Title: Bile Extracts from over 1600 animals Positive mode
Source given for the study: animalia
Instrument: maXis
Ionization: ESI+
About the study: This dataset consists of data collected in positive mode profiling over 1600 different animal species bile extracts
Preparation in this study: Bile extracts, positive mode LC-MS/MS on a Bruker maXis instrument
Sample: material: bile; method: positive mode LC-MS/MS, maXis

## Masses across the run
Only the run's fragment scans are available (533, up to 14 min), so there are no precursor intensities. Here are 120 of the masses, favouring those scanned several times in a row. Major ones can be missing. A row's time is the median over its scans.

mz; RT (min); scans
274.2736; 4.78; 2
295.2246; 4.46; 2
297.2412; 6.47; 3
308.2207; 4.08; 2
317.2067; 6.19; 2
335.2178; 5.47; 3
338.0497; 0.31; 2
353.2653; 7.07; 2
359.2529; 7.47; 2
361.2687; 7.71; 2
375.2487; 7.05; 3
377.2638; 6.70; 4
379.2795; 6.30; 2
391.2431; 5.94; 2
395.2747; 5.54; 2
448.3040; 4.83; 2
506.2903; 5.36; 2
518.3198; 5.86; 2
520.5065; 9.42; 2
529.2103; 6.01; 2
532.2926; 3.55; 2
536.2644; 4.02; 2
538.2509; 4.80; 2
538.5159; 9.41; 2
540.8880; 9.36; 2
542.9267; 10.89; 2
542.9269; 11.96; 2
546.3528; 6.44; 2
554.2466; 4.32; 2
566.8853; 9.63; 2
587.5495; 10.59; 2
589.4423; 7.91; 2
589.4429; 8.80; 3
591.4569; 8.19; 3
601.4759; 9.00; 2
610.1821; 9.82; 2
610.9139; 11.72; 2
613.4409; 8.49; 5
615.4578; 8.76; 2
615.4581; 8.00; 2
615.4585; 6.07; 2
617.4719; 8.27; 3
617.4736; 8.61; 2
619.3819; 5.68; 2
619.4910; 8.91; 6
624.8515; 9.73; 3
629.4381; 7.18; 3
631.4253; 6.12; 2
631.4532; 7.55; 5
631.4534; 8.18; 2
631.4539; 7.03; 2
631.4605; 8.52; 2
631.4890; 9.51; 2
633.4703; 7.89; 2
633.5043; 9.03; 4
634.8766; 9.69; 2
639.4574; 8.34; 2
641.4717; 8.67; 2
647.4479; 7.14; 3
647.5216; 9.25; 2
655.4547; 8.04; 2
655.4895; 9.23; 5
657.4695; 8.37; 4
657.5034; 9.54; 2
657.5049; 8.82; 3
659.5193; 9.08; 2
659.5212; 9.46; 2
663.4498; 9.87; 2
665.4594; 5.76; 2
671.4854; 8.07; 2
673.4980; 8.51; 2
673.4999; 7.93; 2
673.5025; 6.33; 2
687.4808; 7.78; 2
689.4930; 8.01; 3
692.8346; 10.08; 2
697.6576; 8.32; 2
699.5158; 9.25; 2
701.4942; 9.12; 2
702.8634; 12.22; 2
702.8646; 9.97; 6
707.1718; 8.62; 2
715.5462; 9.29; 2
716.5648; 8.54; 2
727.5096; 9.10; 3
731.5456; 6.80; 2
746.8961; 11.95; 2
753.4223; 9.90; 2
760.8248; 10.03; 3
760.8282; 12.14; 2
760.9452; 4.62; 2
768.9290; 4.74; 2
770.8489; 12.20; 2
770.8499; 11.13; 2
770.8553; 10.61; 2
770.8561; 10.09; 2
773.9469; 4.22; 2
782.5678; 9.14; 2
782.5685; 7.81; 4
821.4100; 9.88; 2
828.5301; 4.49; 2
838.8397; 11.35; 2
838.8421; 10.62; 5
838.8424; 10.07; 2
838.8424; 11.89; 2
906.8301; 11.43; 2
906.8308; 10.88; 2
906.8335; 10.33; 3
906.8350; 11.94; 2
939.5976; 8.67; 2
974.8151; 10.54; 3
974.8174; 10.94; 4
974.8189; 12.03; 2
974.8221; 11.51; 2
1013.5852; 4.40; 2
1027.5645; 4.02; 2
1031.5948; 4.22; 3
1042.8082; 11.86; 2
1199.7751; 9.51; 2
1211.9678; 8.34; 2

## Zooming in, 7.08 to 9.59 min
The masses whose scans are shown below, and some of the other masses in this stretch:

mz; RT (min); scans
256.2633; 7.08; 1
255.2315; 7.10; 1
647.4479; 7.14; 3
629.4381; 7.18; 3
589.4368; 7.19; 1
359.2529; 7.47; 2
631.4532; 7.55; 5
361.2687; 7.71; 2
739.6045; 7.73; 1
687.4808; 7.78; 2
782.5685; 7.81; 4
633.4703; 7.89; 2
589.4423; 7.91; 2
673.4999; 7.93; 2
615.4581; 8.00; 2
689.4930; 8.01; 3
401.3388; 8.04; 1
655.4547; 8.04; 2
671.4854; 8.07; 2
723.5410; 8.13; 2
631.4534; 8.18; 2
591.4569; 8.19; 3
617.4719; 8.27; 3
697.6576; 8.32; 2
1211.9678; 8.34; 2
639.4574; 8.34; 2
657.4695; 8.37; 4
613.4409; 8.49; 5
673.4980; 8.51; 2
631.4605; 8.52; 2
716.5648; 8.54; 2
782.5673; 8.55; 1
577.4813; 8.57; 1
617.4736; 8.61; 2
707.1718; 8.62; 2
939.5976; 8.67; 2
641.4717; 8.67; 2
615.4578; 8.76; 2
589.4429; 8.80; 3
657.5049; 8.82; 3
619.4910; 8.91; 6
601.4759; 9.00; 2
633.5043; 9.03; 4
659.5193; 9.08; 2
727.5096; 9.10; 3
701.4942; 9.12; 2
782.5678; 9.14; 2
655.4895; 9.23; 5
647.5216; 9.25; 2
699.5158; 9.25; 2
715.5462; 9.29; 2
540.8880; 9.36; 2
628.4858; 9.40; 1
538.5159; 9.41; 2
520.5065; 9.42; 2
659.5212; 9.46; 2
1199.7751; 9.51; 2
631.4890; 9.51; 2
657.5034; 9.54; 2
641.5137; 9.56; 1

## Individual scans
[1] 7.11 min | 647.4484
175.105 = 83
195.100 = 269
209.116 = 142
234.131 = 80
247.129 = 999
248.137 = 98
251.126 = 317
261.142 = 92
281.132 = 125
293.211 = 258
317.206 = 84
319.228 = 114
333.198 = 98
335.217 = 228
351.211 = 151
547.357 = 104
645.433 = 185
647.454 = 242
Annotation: Ion formula probably C36H64NaO8+. Another ion of the same compound would help confirm this.
Fragment ions: 647.454 precursor; 547.357 C30H52NaO7+; 335.217 C18H32NaO4+; 317.206 C18H30NaO3+; 247.129 C13H20NaO3+

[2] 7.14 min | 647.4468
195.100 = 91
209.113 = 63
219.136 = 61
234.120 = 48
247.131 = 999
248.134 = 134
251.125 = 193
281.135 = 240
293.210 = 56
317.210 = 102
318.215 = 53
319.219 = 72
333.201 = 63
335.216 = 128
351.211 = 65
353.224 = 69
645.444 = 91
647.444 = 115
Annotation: Ion formula probably C36H64NaO8+. Another ion of the same compound would help confirm this.
Fragment ions: 647.444 precursor; 335.216 C18H32NaO4+; 333.201 C18H30NaO4+; 209.113 C10H18NaO3+

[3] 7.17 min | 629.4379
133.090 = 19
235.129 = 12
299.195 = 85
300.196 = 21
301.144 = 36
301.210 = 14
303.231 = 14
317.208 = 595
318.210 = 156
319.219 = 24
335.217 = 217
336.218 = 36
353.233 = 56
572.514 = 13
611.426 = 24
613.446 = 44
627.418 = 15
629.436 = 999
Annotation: Ion C36H62NaO7+, likely [M+Na]+ of C36H62O7; structure open. Class: Fatty Acyls.
Fragment ions: 629.436 precursor; 611.426 C36H60NaO6+ loss of H2O; 335.217 C18H32NaO4+; 299.195 C18H28NaO2+

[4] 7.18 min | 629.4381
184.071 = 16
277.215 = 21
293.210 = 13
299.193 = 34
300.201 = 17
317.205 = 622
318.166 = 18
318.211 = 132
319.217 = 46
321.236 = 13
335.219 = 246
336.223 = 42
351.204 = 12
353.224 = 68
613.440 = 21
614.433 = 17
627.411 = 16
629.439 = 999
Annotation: Ion C36H62NaO7+, likely [M+Na]+ of C36H62O7; structure open. Class: Fatty Acyls.
Fragment ions: 629.439 precursor; 317.205 C18H30NaO3+

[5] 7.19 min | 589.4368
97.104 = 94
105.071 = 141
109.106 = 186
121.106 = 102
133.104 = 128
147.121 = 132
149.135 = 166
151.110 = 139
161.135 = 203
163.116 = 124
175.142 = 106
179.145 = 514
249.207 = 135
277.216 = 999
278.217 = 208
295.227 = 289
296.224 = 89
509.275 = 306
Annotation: Not annotated.

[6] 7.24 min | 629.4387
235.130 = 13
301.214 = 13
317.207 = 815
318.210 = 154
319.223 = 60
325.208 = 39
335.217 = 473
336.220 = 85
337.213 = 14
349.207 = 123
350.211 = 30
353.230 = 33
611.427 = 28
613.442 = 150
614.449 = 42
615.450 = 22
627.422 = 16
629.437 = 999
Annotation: Ion C36H62NaO7+, likely [M+Na]+ of C36H62O7; structure open. Class: Fatty Acyls.
Fragment ions: 629.437 precursor; 335.217 C18H32NaO4+; 317.207 C18H30NaO3+

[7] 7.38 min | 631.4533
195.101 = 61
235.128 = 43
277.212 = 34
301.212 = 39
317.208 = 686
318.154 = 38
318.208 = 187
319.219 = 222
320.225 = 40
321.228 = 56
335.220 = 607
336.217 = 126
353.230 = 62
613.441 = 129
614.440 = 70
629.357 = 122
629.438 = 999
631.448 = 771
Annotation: Ion C36H64NaO7+, likely [M+Na]+ of C36H64O7; structure open. Class: Fatty Acyls. This scan alone may not settle the call.
Fragment ions: 631.448 precursor; 613.441 C36H62NaO6+ loss of H2O; 321.228 C16H33O6+; 235.128 C12H20NaO3+

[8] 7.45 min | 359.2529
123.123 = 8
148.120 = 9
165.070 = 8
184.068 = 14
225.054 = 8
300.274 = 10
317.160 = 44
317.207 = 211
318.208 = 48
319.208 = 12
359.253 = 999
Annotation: Ion C21H36NaO3+, likely [M+Na]+ of C21H36O3; structure open. This scan alone may not settle the call.
Fragment ions: 359.253 precursor; 317.207 C18H30NaO3+ loss of C3H6

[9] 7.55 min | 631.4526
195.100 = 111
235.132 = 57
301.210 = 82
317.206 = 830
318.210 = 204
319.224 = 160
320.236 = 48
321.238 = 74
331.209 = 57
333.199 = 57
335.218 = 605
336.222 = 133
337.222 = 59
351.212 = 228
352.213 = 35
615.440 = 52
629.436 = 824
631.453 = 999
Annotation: Ion C36H64NaO7+, likely [M+Na]+ of C36H64O7; structure open. Class: Fatty Acyls. This scan alone may not settle the call.
Fragment ions: 631.453 precursor; 351.212 C18H32NaO5+; 321.238 C18H34NaO3+; 317.206 C18H30NaO3+

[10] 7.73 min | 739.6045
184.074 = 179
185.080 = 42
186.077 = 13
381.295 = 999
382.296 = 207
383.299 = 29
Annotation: Ion formula C42H84NaO8+; adduct and structure open.
Fragment ions: 381.295 C21H42NaO4+

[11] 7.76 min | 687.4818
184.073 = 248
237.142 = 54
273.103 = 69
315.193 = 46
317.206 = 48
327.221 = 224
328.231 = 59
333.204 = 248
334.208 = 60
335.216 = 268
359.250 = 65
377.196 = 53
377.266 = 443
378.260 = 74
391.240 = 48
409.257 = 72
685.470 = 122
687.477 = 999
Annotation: Candidate ion formulas, none certain: C33H73N2O8P2+ 0.12.

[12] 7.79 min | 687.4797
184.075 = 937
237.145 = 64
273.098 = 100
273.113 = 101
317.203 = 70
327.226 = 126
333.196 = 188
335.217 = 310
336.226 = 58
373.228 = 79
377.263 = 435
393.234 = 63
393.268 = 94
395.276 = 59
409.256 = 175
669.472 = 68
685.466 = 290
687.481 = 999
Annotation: Candidate ion formulas, none certain: C33H73N2O8P2+ 0.10.

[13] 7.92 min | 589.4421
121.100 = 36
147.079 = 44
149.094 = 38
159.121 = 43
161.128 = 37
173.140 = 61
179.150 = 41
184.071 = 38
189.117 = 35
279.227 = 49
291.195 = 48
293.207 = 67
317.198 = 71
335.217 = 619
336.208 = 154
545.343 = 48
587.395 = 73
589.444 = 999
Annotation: Ion formula probably C36H61O6+. Another ion of the same compound would help confirm this.

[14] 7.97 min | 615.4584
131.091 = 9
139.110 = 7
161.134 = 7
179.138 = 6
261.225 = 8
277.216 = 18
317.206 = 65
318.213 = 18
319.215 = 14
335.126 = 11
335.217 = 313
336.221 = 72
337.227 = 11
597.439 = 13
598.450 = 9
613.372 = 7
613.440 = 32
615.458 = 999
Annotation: Ion formula probably C36H64NaO6+.
Fragment ions: 615.458 precursor; 335.217 C18H32NaO4+; 319.215 C16H31O6+; 317.206 C18H30NaO3+

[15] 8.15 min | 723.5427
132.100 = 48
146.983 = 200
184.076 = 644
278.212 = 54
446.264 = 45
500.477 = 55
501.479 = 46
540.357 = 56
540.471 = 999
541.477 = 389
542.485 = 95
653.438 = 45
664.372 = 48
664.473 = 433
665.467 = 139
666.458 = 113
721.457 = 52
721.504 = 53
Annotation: Ion C39H77N2NaO6P+, likely [M+Na]+ of C39H77N2O6P; structure open. Class: Sphingolipids.
Fragment ions: 665.467 C35H67N2NaO6P+ loss of C4H10; 664.473 C36H68NNaO6P+ loss of C3H9N; 184.076 C12H10NO+

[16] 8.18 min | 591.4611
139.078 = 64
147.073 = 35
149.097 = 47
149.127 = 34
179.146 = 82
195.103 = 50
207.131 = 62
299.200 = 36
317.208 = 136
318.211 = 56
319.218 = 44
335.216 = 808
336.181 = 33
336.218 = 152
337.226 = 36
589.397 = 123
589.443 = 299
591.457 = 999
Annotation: Ion formula probably C36H63O6+. This scan alone may not settle the call.

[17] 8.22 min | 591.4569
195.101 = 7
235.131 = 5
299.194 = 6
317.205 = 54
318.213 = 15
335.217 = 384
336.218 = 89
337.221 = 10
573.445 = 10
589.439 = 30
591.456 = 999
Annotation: Ion formula probably C36H63O6+. This scan alone may not settle the call.

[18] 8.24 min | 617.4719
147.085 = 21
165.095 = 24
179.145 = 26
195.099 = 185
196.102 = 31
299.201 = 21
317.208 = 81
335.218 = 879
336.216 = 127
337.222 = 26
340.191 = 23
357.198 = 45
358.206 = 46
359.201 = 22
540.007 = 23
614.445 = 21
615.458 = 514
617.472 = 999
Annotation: Ion C36H66NaO6+, likely [M+Na]+ of C36H66O6; structure open. Class: Fatty Acyls.
Fragment ions: 617.472 precursor; 195.099 C9H16NaO3+

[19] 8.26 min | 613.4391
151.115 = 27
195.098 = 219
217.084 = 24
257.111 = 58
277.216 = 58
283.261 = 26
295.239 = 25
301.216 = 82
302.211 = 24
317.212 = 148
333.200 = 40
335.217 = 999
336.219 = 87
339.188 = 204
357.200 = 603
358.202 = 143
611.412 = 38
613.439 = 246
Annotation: Ion formula probably C36H62NaO6+. Another ion of the same compound would help confirm this.
Fragment ions: 613.439 precursor; 357.200 C20H30NaO4+; 335.217 C18H32NaO4+; 195.098 C9H16NaO3+

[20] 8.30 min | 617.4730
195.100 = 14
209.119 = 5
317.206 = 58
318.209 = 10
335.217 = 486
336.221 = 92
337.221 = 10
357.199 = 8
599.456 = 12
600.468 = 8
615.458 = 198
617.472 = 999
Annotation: Ion C36H66NaO6+, likely [M+Na]+ of C36H66O6; structure open. Class: Fatty Acyls.
Fragment ions: 617.472 precursor; 335.217 C18H32NaO4+; 317.206 C18H30NaO3+

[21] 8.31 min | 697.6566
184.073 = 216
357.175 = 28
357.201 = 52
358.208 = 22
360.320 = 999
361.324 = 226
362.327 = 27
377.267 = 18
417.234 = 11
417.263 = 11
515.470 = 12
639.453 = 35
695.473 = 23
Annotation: Ion formula C44H86N2NaO2+; adduct and structure open. Another ion of the same compound would help confirm this.
Fragment ions: 360.320 C22H43NNaO+

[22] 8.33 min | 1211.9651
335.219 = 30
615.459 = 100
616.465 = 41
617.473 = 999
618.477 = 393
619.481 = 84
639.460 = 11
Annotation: Ion formula probably C72H132NaO12+. Another ion of the same compound would help confirm this. Much of the strong signal is not assigned to this ion.

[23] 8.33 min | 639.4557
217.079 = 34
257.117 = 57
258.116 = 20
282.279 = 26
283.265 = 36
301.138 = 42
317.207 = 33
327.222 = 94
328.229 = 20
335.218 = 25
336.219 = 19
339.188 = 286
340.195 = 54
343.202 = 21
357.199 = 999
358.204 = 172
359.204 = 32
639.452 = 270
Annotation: Appears at about the same time as scan 18, and together they fit one molecule, C36H66O6, as [M+Na]+ there and [M+2Na-H]+ here. Without that clue: Candidate ion formulas, none certain: C35H63N2O8+ 0.10.

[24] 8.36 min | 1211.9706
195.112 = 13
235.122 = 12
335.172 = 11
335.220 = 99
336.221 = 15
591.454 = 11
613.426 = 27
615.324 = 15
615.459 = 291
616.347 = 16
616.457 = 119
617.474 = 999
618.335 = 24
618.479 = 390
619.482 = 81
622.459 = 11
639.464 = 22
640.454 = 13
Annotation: Ion formula probably C72H132NaO12+. Another ion of the same compound would help confirm this. Much of the strong signal is not assigned to this ion.

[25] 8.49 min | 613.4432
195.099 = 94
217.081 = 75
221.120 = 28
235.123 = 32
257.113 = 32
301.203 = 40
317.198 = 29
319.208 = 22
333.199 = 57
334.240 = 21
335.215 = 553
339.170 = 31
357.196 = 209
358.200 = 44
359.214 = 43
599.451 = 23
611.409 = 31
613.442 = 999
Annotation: Ion formula probably C36H62NaO6+. Another ion of the same compound would help confirm this.
Fragment ions: 613.442 precursor; 335.215 C18H32NaO4+; 317.198 C16H29O6+; 301.203 C16H29O5+; 257.113 C14H18NaO3+; 217.081 C11H14NaO3+; 195.099 C9H16NaO3+

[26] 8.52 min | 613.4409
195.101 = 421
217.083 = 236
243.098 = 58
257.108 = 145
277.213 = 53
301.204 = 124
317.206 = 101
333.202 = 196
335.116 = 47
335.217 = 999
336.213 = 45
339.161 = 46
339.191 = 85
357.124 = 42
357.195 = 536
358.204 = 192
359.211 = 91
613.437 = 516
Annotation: Ion formula probably C36H62NaO6+. Another ion of the same compound would help confirm this.
Fragment ions: 613.437 precursor; 339.191 C20H28NaO3+; 335.217 C18H32NaO4+; 333.202 C18H30NaO4+; 317.206 C18H30NaO3+; 301.204 C16H29O5+; 243.098 C13H16NaO3+; 217.083 C11H14NaO3+

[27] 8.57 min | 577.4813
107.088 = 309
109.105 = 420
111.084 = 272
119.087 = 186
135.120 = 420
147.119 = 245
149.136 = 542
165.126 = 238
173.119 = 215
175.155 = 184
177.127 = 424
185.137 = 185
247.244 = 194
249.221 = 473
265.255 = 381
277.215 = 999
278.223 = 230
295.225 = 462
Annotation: Ion formula probably C36H65O5+.
Fragment ions: 295.225 C18H31O3+; 277.215 C18H29O2+; 265.255 C18H33O+; 249.221 C17H29O+; 247.244 C18H31+; 177.127 C12H17O+; 173.119 C9H17O3+; 165.126 C11H17O+; 147.119 C11H15+; 119.087 C9H11+

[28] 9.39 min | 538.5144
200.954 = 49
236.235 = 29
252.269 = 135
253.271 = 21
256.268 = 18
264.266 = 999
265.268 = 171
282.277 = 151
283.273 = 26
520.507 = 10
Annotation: C34H67NO3, seen as [M+H]+: Cer 18:1;O2/16:0. Class: ceramide.
Fragment ions: 282.277 C18H36NO+; 264.266 C18H34N+; 252.269 C17H34N+

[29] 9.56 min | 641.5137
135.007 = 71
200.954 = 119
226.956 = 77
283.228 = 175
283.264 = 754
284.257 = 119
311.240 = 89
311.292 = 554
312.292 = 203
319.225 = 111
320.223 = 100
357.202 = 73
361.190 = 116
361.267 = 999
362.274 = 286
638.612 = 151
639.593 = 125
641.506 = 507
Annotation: Ion formula probably C41H69O5+. This scan alone may not settle the call. Much of the strong signal is not assigned to this ion.

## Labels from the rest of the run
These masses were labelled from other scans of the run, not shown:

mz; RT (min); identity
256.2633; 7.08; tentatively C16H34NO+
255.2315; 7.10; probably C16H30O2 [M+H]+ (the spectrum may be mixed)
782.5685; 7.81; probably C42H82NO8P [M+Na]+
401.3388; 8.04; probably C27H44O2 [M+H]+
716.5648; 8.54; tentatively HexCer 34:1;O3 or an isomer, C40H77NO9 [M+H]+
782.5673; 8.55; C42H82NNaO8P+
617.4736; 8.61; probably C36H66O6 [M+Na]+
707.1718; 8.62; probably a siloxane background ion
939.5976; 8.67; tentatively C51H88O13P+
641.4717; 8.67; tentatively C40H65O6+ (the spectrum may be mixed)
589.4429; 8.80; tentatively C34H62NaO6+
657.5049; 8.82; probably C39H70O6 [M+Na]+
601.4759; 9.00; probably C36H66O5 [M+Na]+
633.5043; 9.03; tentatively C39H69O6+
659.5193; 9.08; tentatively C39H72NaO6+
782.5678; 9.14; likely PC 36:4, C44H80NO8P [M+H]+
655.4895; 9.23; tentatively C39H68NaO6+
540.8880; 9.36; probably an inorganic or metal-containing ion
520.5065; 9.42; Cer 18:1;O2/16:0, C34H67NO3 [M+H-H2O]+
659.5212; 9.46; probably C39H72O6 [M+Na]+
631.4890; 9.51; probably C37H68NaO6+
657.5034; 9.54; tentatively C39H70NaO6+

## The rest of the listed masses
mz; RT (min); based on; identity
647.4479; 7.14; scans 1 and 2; tentatively C36H64NaO8+
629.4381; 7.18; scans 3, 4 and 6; probably C36H62O7 [M+Na]+
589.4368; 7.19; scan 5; unlabelled
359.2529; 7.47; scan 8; probably C21H36O3 [M+Na]+
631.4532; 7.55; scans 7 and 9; probably C36H64O7 [M+Na]+
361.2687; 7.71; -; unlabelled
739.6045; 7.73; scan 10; C42H84NaO8+
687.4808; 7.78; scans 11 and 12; unlabelled
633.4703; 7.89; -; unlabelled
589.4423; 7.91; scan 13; tentatively C36H61O6+
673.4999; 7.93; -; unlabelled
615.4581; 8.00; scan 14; tentatively C36H64NaO6+
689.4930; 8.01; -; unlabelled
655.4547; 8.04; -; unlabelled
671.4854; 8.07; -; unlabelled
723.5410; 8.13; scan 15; probably C39H77N2O6P [M+Na]+
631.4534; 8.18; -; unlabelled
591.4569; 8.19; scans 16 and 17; tentatively C36H63O6+
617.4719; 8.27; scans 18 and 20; probably C36H66O6 [M+Na]+
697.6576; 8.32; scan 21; probably C44H86N2NaO2+
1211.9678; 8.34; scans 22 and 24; tentatively C72H132NaO12+ (the spectrum may be mixed)
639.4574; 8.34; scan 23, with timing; probably [M+2Na-H]+ of the molecule that gives 617.4719 (C36H66O6)
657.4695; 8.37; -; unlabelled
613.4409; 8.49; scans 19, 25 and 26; tentatively C36H62NaO6+
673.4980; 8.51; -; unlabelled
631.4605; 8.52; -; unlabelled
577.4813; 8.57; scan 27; tentatively C36H65O5+
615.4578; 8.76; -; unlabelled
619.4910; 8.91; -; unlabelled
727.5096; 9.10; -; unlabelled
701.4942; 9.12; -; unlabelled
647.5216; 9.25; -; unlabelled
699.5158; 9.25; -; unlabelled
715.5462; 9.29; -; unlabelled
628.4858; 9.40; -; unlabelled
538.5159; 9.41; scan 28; putatively Cer 18:1;O2/16:0, C34H67NO3 [M+H]+
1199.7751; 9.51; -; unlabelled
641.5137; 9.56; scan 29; tentatively C41H69O5+ (the spectrum may be mixed)

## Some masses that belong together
- At 8.27 min, 2 masses probably come from one molecule, C36H66O6: 617.4719 [M+Na]+ and 639.4574 [M+2Na-H]+.